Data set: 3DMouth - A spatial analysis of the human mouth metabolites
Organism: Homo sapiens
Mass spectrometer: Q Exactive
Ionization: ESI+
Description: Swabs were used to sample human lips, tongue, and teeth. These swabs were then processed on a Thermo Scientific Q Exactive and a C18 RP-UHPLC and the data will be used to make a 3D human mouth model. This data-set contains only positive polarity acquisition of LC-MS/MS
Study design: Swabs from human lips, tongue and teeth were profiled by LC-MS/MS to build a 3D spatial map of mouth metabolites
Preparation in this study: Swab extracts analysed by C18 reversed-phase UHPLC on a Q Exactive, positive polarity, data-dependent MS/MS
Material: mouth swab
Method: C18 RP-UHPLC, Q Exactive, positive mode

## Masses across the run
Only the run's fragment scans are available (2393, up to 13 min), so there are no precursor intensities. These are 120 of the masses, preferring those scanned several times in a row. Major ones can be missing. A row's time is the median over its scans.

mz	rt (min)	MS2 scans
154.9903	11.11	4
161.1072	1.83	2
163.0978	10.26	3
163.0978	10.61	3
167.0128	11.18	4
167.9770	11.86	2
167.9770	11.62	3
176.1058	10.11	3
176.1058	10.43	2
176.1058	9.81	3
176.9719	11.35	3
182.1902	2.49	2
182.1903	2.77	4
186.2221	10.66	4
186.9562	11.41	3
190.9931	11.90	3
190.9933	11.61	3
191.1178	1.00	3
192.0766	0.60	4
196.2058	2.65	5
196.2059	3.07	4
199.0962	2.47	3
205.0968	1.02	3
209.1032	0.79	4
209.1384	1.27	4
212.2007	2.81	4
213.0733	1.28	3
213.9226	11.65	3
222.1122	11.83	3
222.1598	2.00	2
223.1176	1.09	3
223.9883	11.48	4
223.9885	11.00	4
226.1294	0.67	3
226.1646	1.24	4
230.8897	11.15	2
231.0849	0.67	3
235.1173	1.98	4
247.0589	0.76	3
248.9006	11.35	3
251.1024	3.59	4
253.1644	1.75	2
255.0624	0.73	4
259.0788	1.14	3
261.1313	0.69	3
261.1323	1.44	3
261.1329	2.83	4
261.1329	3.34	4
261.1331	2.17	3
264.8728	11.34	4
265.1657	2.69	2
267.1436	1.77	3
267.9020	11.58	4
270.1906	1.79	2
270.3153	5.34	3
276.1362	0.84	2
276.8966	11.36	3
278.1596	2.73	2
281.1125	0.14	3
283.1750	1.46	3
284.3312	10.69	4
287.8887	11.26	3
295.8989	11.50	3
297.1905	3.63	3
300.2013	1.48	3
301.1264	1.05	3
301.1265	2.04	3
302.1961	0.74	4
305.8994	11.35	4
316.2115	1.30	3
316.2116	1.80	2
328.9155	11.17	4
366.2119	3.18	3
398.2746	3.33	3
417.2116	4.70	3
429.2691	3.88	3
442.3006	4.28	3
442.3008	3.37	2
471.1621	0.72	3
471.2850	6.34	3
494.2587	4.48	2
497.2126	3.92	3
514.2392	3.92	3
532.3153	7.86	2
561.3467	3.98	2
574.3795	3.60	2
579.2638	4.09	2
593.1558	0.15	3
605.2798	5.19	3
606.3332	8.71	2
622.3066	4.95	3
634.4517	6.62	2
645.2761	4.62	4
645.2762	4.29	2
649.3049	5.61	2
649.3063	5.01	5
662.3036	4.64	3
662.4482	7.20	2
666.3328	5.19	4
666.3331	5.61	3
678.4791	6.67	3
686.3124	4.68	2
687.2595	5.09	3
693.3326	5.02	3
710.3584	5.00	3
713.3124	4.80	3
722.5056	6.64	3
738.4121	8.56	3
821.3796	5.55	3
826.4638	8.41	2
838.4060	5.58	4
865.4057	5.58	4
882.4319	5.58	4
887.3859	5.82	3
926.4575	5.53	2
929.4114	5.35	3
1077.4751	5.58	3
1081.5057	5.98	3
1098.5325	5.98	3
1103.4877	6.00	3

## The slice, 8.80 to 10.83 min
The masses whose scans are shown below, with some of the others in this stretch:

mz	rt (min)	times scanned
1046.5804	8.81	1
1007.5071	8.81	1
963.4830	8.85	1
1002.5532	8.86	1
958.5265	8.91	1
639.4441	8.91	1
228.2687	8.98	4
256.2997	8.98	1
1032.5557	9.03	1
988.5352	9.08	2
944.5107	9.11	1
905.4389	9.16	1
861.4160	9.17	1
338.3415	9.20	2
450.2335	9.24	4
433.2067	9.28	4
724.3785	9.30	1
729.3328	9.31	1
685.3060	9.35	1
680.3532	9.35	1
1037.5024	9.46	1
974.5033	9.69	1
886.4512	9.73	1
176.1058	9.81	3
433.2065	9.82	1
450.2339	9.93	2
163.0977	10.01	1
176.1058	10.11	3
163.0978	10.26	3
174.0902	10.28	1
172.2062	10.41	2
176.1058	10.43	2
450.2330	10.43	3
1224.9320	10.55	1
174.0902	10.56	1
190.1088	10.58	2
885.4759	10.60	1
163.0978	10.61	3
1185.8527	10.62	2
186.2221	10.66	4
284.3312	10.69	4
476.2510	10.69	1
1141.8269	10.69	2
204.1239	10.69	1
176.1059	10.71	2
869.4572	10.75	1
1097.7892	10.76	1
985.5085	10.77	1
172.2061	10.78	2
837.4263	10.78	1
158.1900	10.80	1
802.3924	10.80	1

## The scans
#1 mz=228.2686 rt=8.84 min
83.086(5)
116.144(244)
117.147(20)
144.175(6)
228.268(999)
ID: Composition C15H34N+; not identified further. (p = 0.98). Likely class: Organonitrogen compounds.
Peaks: 116.144 = C7H18N+ (C8H16 lost); 228.268 = C15H34N+ (precursor)

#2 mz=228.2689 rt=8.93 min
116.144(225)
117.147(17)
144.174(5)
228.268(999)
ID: Composition C15H34N+; not identified further. (p = 1.00). Likely class: Organonitrogen compounds.
Peaks: 116.144 = C7H18N+ (C8H16 lost); 228.268 = C15H34N+ (precursor)

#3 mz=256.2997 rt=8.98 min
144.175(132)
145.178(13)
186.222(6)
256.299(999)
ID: Composition C17H38N+; not identified further. (p = 1.00).
Peaks: 144.175 = C9H22N+ (C8H16 lost); 186.222 = C12H28N+ (C5H10 lost); 256.299 = C17H38N+ (precursor)

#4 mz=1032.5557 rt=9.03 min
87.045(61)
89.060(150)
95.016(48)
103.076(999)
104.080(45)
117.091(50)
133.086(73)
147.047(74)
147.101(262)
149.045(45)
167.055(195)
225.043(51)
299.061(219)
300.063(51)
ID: Fragments with one fitting formula: 89.060 C4H9O2+, 87.045 C4H7O2+.

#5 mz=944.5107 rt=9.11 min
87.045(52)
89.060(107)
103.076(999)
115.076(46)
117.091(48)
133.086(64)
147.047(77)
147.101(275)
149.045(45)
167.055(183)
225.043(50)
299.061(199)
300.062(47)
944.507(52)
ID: Fragments with one fitting formula: 89.060 C4H9O2+, 87.045 C4H7O2+.

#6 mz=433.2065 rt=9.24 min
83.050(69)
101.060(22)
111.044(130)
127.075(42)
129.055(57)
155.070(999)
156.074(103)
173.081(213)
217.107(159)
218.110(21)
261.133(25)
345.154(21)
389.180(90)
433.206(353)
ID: [M+H]+ of C20H32O10; best candidate, uncertain: 1,4,7,14,17,20-hexaoxacyclohexacosane-8,13,21,26-tetrone, O=C1CCCCC(=O)OCCOCCOC(=O)CCCCC(=O)OCCOCCO1. (p = 0.67). Likely class: Carboxylic acids and derivatives.
Peaks: 83.050 = C5H7O+; 111.044 = C6H7O2+; 127.075 = C7H11O2+; 129.055 = C6H9O3+; 173.081 = C8H13O4+; 217.107 = C10H17O5+; 389.180 = C18H29O9+ (C2H4O lost); 433.206 = C20H33O10+ (precursor)
Chance of each structure for C20H32O10 [M+H]+: 1,4,7,14,17,20-hexaoxacyclohexacosane-8,13,21,26-tetrone, O=C1CCCCC(=O)OCCOCCOC(=O)CCCCC(=O)OCCOCCO1 0.67; not listed 0.33

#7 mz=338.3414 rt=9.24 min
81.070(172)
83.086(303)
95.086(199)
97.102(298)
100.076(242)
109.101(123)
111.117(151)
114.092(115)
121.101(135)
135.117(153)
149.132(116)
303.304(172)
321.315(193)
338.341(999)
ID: Ion C22H44NO+, likely [M+H]+ of C22H43NO; structure open. (p = 0.98). Likely class: Fatty Acyls.
Peaks: 81.070 = C6H9+; 83.086 = C6H11+; 95.086 = C7H11+; 97.102 = C7H13+; 100.076 = C5H10NO+; 109.101 = C8H13+; 111.117 = C8H15+; 114.092 = C6H12NO+; 121.101 = C9H13+; 135.117 = C10H15+; 149.132 = C11H17+; 303.304 = C22H39+ (H2O + NH3 lost); 321.315 = C22H41O+ (NH3 lost); 338.341 = C22H44NO+ (precursor)

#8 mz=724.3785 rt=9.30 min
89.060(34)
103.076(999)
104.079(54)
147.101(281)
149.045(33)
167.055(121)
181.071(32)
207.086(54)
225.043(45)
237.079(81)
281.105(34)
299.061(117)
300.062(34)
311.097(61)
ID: Candidate ion formulas, none certain: C33H58NO16+ 0.08.

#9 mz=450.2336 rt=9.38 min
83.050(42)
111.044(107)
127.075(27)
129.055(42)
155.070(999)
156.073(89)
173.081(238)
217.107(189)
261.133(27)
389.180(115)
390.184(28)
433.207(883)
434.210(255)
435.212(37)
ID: Likely 1,4,7,14,17,20-hexaoxacyclohexacosane-8,13,21,26-tetrone, O=C1CCCCC(=O)OCCOCCOC(=O)CCCCC(=O)OCCOCCO1 (C20H32O10, [M+NH4]+). (p = 0.74). Likely class: Carboxylic acids and derivatives.
Peaks: 83.050 = C5H7O+; 111.044 = C6H7O2+; 129.055 = C6H9O3+; 173.081 = C8H13O4+; 217.107 = C10H17O5+; 389.180 = C18H29O9+ (C2H7NO lost); 433.207 = C20H33O10+ (NH3 lost)
Chance of each structure for C20H32O10 [M+NH4]+: 1,4,7,14,17,20-hexaoxacyclohexacosane-8,13,21,26-tetrone, O=C1CCCCC(=O)OCCOCCOC(=O)CCCCC(=O)OCCOCCO1 0.74; not listed 0.26

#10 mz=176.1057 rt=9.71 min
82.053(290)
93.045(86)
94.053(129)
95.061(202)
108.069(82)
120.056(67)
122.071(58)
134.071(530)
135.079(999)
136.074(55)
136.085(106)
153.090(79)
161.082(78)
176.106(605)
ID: Candidate ion formulas, none certain: C11H14NO+ 0.63. If right, neutral C11H13NO, [M+H]+.

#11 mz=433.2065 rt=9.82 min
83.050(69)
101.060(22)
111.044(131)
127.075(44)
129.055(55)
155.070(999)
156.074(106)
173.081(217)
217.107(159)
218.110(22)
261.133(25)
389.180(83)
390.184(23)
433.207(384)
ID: [M+H]+ of C20H32O10; best candidate, uncertain: 1,4,7,14,17,20-hexaoxacyclohexacosane-8,13,21,26-tetrone, O=C1CCCCC(=O)OCCOCCOC(=O)CCCCC(=O)OCCOCCO1. (p = 0.67). Likely class: Carboxylic acids and derivatives.
Peaks: 83.050 = C5H7O+; 111.044 = C6H7O2+; 127.075 = C7H11O2+; 129.055 = C6H9O3+; 173.081 = C8H13O4+; 217.107 = C10H17O5+; 389.180 = C18H29O9+ (C2H4O lost); 433.207 = C20H33O10+ (precursor)
Chance of each structure for C20H32O10 [M+H]+: 1,4,7,14,17,20-hexaoxacyclohexacosane-8,13,21,26-tetrone, O=C1CCCCC(=O)OCCOCCOC(=O)CCCCC(=O)OCCOCCO1 0.67; not listed 0.33

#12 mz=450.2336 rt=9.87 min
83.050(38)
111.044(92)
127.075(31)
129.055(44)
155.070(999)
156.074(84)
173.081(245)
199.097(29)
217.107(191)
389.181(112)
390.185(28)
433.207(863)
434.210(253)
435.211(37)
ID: Likely 1,4,7,14,17,20-hexaoxacyclohexacosane-8,13,21,26-tetrone, O=C1CCCCC(=O)OCCOCCOC(=O)CCCCC(=O)OCCOCCO1 (C20H32O10, [M+NH4]+). (p = 0.74). Likely class: Carboxylic acids and derivatives.
Peaks: 111.044 = C6H7O2+; 129.055 = C6H9O3+; 173.081 = C8H13O4+; 217.107 = C10H17O5+; 389.181 = C18H29O9+ (C2H7NO lost); 433.207 = C20H33O10+ (NH3 lost)
Chance of each structure for C20H32O10 [M+NH4]+: 1,4,7,14,17,20-hexaoxacyclohexacosane-8,13,21,26-tetrone, O=C1CCCCC(=O)OCCOCCOC(=O)CCCCC(=O)OCCOCCO1 0.74; not listed 0.26

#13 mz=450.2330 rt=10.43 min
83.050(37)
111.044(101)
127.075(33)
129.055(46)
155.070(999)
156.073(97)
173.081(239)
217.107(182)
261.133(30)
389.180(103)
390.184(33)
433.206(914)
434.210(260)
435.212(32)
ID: Likely 1,4,7,14,17,20-hexaoxacyclohexacosane-8,13,21,26-tetrone, O=C1CCCCC(=O)OCCOCCOC(=O)CCCCC(=O)OCCOCCO1 (C20H32O10, [M+NH4]+). (p = 0.74). Likely class: Carboxylic acids and derivatives.
Peaks: 111.044 = C6H7O2+; 129.055 = C6H9O3+; 173.081 = C8H13O4+; 217.107 = C10H17O5+; 389.180 = C18H29O9+ (C2H7NO lost); 433.206 = C20H33O10+ (NH3 lost)
Chance of each structure for C20H32O10 [M+NH4]+: 1,4,7,14,17,20-hexaoxacyclohexacosane-8,13,21,26-tetrone, O=C1CCCCC(=O)OCCOCCOC(=O)CCCCC(=O)OCCOCCO1 0.74; not listed 0.26

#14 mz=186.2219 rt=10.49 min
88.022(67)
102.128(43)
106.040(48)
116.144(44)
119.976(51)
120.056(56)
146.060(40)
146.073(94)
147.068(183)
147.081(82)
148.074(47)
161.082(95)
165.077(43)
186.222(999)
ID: Tentative composition C12H28N+. Possibly formed in the source.

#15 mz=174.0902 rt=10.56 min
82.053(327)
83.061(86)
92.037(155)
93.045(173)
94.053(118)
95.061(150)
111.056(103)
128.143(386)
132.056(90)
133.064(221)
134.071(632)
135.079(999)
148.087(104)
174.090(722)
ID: Not annotated.

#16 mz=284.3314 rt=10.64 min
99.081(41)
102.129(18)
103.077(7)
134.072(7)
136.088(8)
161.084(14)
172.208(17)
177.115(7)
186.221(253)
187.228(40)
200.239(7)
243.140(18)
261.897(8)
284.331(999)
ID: Tentative composition C19H42N+. A better scan would help confirm this. (p = 0.81).
Peaks: 102.129 = C6H16N+ (C13H26 lost); 172.208 = C11H26N+ (C8H16 lost); 186.221 = C12H28N+ (C7H14 lost); 284.331 = C19H42N+ (precursor)

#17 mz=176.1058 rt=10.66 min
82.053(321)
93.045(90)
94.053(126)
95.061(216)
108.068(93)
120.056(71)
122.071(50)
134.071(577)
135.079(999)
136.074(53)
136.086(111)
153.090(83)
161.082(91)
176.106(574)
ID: Tentative composition C11H14NO+. A better scan would help confirm this.

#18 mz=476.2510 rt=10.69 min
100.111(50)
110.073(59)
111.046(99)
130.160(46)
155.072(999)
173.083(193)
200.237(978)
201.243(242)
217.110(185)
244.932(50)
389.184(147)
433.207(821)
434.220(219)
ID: Candidate ion formulas, none certain: C22H38NO10+ 0.10. Fragments with one fitting formula: 111.046 C6H7O2+.

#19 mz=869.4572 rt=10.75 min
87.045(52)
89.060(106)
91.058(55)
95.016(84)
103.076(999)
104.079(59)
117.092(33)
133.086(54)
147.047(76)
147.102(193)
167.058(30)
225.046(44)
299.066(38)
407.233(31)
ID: Fragments with one fitting formula: 89.060 C4H9O2+, 87.045 C4H7O2+.

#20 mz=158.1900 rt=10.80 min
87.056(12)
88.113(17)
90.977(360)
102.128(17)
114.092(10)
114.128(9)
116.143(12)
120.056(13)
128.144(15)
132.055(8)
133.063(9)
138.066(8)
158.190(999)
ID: Reads as inorganic or metal-containing ion. A better scan would help confirm this. (p = 0.74)

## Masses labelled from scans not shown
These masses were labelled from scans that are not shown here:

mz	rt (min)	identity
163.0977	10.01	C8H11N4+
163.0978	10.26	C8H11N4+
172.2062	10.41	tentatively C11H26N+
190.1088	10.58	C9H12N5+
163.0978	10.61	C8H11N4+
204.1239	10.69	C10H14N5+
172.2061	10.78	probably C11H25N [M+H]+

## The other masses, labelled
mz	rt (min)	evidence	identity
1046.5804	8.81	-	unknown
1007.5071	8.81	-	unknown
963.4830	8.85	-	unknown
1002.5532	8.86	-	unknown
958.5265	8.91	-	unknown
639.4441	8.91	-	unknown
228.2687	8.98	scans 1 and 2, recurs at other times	C15H34N+ (perhaps background, or a peak's tail)
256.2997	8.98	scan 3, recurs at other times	C17H38N+ (perhaps background, or a peak's tail)
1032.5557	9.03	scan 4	unknown
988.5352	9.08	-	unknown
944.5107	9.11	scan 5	unknown
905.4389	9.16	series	probably a PEG-type polymer or detergent, in a series with steps of C2H4O
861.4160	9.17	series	probably a PEG-type polymer or detergent, in a series with steps of C2H4O
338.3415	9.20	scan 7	probably C22H43NO [M+H]+
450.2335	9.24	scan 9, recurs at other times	likely 1,4,7,14,17,20-hexaoxacyclohexacosane-8,13,21,26-tetrone, C20H32O10 [M+NH4]+, usually a lab contaminant (perhaps background, or a peak's tail)
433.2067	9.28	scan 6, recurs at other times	tentatively 1,4,7,14,17,20-hexaoxacyclohexacosane-8,13,21,26-tetrone, C20H32O10 [M+H]+, usually a lab contaminant (perhaps background, or a peak's tail)
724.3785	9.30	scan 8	unknown
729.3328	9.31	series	probably a PEG-type polymer or detergent, in a series with steps of C2H4O
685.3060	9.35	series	probably a PEG-type polymer or detergent, in a series with steps of C2H4O
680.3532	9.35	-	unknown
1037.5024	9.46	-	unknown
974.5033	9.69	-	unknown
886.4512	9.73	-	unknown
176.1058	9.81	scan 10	unknown
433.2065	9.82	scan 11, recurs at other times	tentatively 1,4,7,14,17,20-hexaoxacyclohexacosane-8,13,21,26-tetrone, C20H32O10 [M+H]+, usually a lab contaminant (perhaps background, or a peak's tail)
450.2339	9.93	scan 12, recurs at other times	likely 1,4,7,14,17,20-hexaoxacyclohexacosane-8,13,21,26-tetrone, C20H32O10 [M+NH4]+, usually a lab contaminant (perhaps background, or a peak's tail)
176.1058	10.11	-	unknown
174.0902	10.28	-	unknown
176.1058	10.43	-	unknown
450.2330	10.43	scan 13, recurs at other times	likely 1,4,7,14,17,20-hexaoxacyclohexacosane-8,13,21,26-tetrone, C20H32O10 [M+NH4]+, usually a lab contaminant (perhaps background, or a peak's tail)
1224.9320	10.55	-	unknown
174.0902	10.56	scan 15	unknown
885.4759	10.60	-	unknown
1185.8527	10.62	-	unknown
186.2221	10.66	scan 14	tentatively C12H28N+
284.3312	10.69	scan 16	tentatively C19H42N+
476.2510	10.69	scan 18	unknown
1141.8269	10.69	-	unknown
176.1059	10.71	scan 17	tentatively C11H14NO+
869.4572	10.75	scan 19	unknown
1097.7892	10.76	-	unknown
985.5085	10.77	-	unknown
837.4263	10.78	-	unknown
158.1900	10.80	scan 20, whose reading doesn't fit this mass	unknown
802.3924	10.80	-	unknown